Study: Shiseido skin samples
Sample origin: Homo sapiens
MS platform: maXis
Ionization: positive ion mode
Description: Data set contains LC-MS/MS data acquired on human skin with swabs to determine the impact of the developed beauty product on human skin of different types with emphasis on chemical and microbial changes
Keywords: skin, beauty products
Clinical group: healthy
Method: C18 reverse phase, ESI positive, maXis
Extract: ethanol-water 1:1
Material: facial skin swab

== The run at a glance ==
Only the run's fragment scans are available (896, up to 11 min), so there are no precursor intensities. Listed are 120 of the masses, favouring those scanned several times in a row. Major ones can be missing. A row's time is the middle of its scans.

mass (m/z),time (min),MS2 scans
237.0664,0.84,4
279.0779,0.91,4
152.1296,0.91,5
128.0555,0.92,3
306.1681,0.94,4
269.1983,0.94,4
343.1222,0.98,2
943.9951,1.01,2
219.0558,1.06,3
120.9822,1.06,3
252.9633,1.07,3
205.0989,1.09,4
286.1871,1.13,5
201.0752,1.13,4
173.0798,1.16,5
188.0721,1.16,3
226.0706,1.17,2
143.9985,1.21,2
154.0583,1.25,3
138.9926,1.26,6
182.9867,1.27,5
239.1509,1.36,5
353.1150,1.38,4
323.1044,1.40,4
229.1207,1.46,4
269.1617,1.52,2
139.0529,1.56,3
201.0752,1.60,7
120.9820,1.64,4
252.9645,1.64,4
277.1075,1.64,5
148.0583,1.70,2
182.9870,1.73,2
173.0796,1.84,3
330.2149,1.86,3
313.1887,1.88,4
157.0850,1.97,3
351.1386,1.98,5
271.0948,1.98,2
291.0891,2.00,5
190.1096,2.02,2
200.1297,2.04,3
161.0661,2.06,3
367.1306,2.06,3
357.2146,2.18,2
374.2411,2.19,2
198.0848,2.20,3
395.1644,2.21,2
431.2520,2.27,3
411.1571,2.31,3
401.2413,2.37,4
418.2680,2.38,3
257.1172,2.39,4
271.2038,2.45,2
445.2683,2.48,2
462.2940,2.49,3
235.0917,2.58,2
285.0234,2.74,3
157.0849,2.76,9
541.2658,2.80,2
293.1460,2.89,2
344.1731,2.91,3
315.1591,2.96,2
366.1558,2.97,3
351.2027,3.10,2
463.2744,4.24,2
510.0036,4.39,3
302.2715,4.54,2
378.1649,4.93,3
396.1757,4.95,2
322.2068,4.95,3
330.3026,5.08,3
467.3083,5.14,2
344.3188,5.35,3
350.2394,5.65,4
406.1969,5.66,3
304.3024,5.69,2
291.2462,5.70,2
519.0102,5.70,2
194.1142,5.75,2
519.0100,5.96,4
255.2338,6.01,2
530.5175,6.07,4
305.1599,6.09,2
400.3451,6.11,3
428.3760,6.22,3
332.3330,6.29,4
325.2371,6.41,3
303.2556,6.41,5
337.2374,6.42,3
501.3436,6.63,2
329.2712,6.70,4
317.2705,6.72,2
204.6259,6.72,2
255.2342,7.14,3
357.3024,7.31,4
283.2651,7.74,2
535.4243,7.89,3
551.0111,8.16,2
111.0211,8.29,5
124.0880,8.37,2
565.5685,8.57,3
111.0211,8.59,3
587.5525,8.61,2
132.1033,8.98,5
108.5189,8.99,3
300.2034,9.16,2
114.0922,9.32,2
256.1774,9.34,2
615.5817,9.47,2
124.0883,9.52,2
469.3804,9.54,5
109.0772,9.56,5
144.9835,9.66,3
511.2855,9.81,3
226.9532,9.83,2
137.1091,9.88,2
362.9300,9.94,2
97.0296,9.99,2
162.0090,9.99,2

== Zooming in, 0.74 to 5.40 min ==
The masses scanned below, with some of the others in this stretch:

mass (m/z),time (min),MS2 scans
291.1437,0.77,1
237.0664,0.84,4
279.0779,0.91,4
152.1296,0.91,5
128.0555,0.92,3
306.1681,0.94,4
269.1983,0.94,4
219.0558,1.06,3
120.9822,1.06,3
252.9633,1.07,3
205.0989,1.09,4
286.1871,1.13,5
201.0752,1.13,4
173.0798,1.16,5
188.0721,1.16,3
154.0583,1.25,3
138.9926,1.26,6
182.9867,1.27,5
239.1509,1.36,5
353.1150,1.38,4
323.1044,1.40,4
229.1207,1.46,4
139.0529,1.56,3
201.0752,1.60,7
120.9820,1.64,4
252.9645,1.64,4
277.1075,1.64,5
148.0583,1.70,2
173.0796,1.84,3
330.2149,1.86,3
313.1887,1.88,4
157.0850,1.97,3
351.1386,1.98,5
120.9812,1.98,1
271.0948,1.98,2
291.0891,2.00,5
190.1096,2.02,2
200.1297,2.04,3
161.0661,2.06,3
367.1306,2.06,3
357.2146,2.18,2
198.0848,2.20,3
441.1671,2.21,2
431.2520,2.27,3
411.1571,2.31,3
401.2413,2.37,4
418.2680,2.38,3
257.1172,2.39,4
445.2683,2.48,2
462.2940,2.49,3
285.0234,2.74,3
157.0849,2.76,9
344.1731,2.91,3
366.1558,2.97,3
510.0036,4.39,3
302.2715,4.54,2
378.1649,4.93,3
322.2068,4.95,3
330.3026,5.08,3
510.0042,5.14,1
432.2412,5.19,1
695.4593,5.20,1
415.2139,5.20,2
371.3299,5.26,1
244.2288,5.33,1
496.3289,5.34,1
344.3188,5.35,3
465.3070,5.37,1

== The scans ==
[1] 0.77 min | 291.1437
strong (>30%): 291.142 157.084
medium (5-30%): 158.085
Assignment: Tentative composition C11H24NaO7+. Another ion of the same compound would help confirm this.
Fragment ions:
- 157.084 = C6H14NaO3+ (C5H10O4 lost)
- 291.142 = C11H24NaO7+ (precursor)

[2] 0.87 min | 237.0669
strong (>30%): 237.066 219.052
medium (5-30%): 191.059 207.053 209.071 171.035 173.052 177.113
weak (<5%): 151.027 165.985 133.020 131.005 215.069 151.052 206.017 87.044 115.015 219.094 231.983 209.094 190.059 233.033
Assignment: Tentative composition C14H9N2O2+. This scan alone may not settle the call.

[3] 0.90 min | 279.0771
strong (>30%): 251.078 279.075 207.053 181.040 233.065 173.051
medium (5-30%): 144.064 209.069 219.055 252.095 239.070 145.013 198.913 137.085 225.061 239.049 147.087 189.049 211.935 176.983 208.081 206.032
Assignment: Tentative composition C16H11N2O3+. This scan alone may not settle the call.

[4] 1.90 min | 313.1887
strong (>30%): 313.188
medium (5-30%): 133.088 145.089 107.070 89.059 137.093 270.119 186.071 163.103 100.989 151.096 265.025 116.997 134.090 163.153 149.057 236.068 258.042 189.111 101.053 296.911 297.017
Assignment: Tentative composition C13H29O8+. This scan alone may not settle the call.

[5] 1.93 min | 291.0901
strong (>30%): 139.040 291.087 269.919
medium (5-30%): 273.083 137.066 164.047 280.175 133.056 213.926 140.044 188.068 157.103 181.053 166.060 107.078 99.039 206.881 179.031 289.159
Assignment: The ion is C15H15O6+. This scan alone may not settle the call.

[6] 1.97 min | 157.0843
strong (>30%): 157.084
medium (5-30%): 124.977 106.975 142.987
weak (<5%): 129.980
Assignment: Tentative composition C6H14NaO3+. This scan alone may not settle the call.

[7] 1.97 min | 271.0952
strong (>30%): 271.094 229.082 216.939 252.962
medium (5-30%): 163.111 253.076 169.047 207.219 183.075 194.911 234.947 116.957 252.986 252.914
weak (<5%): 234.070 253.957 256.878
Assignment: Tentative composition C11H15N2O6+. This scan alone may not settle the call.

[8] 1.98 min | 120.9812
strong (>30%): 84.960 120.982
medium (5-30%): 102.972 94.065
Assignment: Reads as inorganic or metal-containing ion. This scan alone may not settle the call.

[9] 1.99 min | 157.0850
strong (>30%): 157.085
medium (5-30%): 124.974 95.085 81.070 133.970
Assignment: Tentative composition C8H13O3+. This scan alone may not settle the call.
Fragment ions:
- 81.070 = C6H9+ (C2H4O3 lost)
- 95.085 = C7H11+ (CH2O3 lost)
- 157.085 = C8H13O3+ (precursor)
Candidates for C8H12O3 [M+H]+, with the chance of each:
- 0.12 1,2-dioxaspiro[4.5]decan-8-one, O=C1CCC2(CCOO2)CC1
- 0.03 1,2-dioxaspiro[4.5]decan-7-one, O=C1CCCC2(CCOO2)C1
- 0.85 not listed

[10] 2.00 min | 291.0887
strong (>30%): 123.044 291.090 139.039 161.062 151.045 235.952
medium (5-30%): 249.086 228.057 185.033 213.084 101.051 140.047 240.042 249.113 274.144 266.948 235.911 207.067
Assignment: Likely formula C15H14O6 ([M+H]+, ion C15H15O6+). Likely class: Flavonoids.
Fragment ions:
- 123.044 = C7H7O2+ (C8H8O4 lost)
- 139.039 = C7H7O3+ (C8H8O3 lost)
- 161.062 = C10H9O2+ (C5H6O4 lost)
- 207.067 = C11H11O4+ (C4H4O2 lost)
- 291.090 = C15H15O6+ (precursor)
Candidates for C15H14O6 [M+H]+, with the chance of each:
- 0.17 epicatechin, Oc1cc(O)c2c(c1)OC(c1ccc(O)c(O)c1)C(O)C2
- 0.04 3`,4,4`,5,7-Pentahydroxyflavan, Oc1cc(O)c2c(c1)OC(c1ccc(O)c(O)c1)CC2O
- 0.79 not listed

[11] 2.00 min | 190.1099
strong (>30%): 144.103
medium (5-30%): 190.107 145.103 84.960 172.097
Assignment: Tentative composition C8H16NO4+. Likely class: Carboxylic acids and derivatives.
Fragment ions:
- 144.103 = C7H14NO2+ (CH2O2 lost)
- 172.097 = C8H14NO3+ (H2O lost)
- 190.107 = C8H16NO4+ (precursor)

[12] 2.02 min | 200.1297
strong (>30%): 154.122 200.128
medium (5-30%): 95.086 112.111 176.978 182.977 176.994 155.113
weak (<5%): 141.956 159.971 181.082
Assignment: Likely formula C10H17NO3 ([M+H]+, ion C10H18NO3+). Likely class: Carboxylic acids and derivatives. This scan alone may not settle the call.
Fragment ions:
- 95.086 = C7H11+ (C3H7NO3 lost)
- 112.111 = C7H14N+ (C3H4O3 lost)
- 154.122 = C9H16NO+ (CH2O2 lost)
- 200.128 = C10H18NO3+ (precursor)
Candidates for C10H17NO3 [M+H]+, with the chance of each:
- 0.18 1-acetamido-4-methylcyclohexane-1-carboxylic acid, CC(=O)NC1(C(=O)O)CCC(C)CC1
- 0.82 not listed

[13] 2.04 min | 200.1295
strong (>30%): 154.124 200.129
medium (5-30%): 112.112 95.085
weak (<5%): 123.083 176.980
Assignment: Likely formula C10H17NO3 ([M+H]+, ion C10H18NO3+). Likely class: Carboxylic acids and derivatives. This scan alone may not settle the call.
Fragment ions:
- 95.085 = C7H11+ (C3H7NO3 lost)
- 112.112 = C7H14N+ (C3H4O3 lost)
- 154.124 = C9H16NO+ (CH2O2 lost)
- 200.129 = C10H18NO3+ (precursor)
Candidates for C10H17NO3 [M+H]+, with the chance of each:
- 0.25 4-(acetamidomethyl)cyclohexane-1-carboxylic acid, CC(=O)NCC1CCC(C(=O)O)CC1
- 0.06 1-acetamido-4-methylcyclohexane-1-carboxylic acid, CC(=O)NC1(C(=O)O)CCC(C)CC1
- 0.05 2-acetamido-2-cyclohexylacetic acid, CC(=O)NC(C(=O)O)C1CCCCC1
- 0.64 not listed

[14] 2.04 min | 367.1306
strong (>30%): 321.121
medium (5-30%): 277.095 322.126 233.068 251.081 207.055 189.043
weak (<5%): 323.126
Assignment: Ranked ion formulas (unconfirmed): C18H18F3N2O3+, score 0.08.

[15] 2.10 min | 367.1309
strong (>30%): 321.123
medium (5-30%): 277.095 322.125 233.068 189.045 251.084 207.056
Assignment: Mass differences fit CH2O2 to 321.123. Ranked ion formulas (unconfirmed): C18H18F3N2O3+, score 0.08.

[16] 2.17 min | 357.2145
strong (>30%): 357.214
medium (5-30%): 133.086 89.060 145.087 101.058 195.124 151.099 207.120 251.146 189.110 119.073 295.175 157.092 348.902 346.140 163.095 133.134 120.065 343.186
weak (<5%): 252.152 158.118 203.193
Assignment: Tentative composition C15H33O9+. This scan alone may not settle the call.

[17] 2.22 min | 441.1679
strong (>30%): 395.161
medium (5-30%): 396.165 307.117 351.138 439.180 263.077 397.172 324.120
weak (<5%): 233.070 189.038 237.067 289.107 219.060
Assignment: Mass differences fit CH2O2 to 395.161. Ranked ion formulas (unconfirmed): C23H25N2O7+, score 0.48; C20H29N2O7S+, score 0.12.

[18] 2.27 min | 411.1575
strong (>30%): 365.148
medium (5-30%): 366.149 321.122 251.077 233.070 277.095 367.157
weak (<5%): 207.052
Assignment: Ranked ion formulas (unconfirmed): C22H23N2O6+, score 0.55. If right, neutral C22H22N2O6, [M+H]+. If C22H23N2O6+: assigned product ions: 365.148 C21H21N2O4+, 321.122 C19H17N2O3+, 233.070 C15H9N2O+.

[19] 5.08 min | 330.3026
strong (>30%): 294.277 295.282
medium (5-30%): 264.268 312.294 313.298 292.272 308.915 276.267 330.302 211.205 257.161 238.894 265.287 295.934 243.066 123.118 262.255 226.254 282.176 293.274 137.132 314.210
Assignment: Likely formula C19H39NO3 ([M+H]+, ion C19H40NO3+).
Fragment ions:
- 123.118 = C9H15+
- 137.132 = C10H17+
- 211.205 = C14H27O+ (C5H13NO2 lost)
- 226.254 = C15H32N+ (C4H8O3 lost)
- 262.255 = C18H32N+
- 264.268 = C18H34N+
- 276.267 = C19H34N+ (3 H2O lost)
- 294.277 = C19H36NO+ (2 H2O lost)
- 330.302 = C19H40NO3+ (precursor)

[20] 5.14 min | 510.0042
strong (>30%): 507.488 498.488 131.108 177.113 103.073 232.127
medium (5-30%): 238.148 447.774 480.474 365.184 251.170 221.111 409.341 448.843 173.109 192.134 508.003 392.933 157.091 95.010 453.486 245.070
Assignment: Unknown.

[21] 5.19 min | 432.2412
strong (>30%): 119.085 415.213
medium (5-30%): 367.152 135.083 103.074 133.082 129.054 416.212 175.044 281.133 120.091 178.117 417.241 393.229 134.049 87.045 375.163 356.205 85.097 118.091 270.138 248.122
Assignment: Tentative composition C24H34NO6+.
Fragment ions:
- 87.045 = C4H7O2+
- 103.074 = C5H11O2+
- 119.085 = C9H11+
- 129.054 = C6H9O3+
- 356.205 = C18H30NO6+ (C6H4 lost)
- 393.229 = C22H33O6+ (C2HN lost)
- 415.213 = C24H31O6+ (NH3 lost)
- 416.212 = C23H30NO6+ (CH4 lost)

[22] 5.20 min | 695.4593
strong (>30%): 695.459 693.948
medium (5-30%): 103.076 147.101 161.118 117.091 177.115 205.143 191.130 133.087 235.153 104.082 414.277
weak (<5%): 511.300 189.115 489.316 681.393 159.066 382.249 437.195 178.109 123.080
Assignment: By mass alone: 104.082 C3H10N3O+.

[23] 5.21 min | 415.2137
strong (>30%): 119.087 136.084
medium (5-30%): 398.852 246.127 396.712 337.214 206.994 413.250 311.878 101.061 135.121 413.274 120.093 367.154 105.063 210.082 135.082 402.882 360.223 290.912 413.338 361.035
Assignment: Tentative composition C24H31O6+. This scan alone may not settle the call. Much of the strong signal is not assigned to this ion.

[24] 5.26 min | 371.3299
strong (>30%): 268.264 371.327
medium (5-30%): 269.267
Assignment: Tentative composition C21H43N2O3+.
Fragment ions:
- 268.264 = C17H34NO+ (C4H9NO2 lost)
- 371.327 = C21H43N2O3+ (precursor)

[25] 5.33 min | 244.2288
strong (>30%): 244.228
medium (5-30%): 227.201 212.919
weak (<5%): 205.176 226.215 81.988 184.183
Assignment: Tentatively N-lauroylethanolamine, CCCCCCCCCCCC(=O)NCCO or a related isomer (C14H29NO2, [M+H]+). This scan alone may not settle the call.
Fragment ions:
- 226.215 = C14H28NO+ (H2O lost)
- 227.201 = C14H27O2+ (NH3 lost)
- 244.228 = C14H30NO2+ (precursor)

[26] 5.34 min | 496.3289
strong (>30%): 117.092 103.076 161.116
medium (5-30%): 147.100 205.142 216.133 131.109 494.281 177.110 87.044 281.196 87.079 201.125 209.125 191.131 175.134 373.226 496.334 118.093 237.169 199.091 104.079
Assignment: By mass alone: 131.109 C7H15O2+, 87.044 C4H7O2+.

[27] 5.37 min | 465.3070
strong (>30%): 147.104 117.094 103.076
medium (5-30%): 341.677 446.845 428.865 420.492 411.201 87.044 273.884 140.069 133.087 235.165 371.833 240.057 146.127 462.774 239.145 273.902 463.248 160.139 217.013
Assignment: By mass alone: 146.127 C6H16N3O+, 87.044 C4H7O2+.

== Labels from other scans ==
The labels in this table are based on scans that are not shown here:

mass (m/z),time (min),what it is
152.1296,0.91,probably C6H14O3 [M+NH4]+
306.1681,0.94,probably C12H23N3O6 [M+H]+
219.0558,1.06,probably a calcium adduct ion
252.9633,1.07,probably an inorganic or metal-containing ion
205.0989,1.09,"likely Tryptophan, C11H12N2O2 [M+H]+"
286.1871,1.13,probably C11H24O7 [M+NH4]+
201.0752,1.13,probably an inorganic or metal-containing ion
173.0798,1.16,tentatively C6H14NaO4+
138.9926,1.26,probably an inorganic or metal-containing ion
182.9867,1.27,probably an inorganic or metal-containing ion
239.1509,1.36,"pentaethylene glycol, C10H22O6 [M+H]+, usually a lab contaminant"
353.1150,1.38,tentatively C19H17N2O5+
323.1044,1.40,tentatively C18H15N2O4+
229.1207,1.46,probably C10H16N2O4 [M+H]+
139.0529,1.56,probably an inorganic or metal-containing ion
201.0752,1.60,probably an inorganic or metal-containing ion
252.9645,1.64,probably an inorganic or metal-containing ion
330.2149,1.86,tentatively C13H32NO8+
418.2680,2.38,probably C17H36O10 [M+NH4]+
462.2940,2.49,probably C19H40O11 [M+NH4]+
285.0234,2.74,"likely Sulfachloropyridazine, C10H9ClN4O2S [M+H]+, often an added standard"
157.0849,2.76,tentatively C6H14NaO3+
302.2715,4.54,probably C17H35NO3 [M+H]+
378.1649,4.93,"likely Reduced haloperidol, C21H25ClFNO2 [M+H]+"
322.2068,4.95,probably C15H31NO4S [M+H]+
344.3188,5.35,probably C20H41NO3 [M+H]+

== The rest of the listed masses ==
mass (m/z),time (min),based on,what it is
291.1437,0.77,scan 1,tentatively C11H24NaO7+
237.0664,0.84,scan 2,tentatively C14H9N2O2+
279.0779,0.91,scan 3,tentatively C16H11N2O3+
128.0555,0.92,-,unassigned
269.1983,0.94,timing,probably [2M+H]+ of the molecule that gives 152.1296 (C6H14O3)
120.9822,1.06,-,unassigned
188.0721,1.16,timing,probably [M+H-NH3]+ of the molecule that gives 205.0989 (likely Tryptophan)
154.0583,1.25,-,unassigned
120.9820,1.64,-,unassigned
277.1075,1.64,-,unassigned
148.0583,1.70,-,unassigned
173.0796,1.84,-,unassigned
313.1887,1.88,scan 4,"tentatively C13H29O8+, in a PEG-type series, so probably a contaminant"
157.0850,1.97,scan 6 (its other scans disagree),tentatively C6H14NaO3+
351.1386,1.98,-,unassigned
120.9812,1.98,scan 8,probably an inorganic or metal-containing ion
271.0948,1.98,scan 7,tentatively C11H15N2O6+
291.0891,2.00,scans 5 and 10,probably C15H14O6 [M+H]+
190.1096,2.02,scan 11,tentatively C8H16NO4+
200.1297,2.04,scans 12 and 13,probably C10H17NO3 [M+H]+
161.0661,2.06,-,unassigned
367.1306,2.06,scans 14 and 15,unassigned
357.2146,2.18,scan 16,"tentatively C15H33O9+, in a PEG-type series, so probably a contaminant"
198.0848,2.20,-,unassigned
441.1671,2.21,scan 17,unassigned
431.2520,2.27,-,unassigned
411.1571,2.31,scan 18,unassigned
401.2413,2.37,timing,probably [M+H]+ of the molecule that gives 418.2680 (C17H36O10)
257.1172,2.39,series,"likely a PEG-type polymer or detergent, in a series with steps of C2H4O"
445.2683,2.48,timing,probably [M+H]+ of the molecule that gives 462.2940 (C19H40O11)
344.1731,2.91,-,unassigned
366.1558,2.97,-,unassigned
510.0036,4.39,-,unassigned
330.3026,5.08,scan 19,probably C19H39NO3 [M+H]+
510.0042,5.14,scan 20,unassigned
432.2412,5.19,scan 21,tentatively C24H34NO6+
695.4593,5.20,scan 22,unassigned
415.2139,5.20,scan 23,tentatively C24H31O6+ (the spectrum may be mixed)
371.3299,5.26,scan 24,tentatively C21H43N2O3+
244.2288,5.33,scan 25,"tentatively N-lauroylethanolamine or an isomer, C14H29NO2 [M+H]+"
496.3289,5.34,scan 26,unassigned
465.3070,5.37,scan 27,unassigned

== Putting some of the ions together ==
- At 0.91 min, 2 masses probably come from one molecule, C6H14O3: 152.1296 [M+NH4]+ and 269.1983 [2M+H]+.
- At 1.09 min, 2 masses probably come from one molecule, likely Tryptophan (C11H12N2O2): 205.0989 [M+H]+ and 188.0721 [M+H-NH3]+.
- At 2.38 min, 2 masses probably come from one molecule, C17H36O10: 418.2680 [M+NH4]+ and 401.2413 [M+H]+.
- At 2.49 min, 2 masses probably come from one molecule, C19H40O11: 462.2940 [M+NH4]+ and 445.2683 [M+H]+.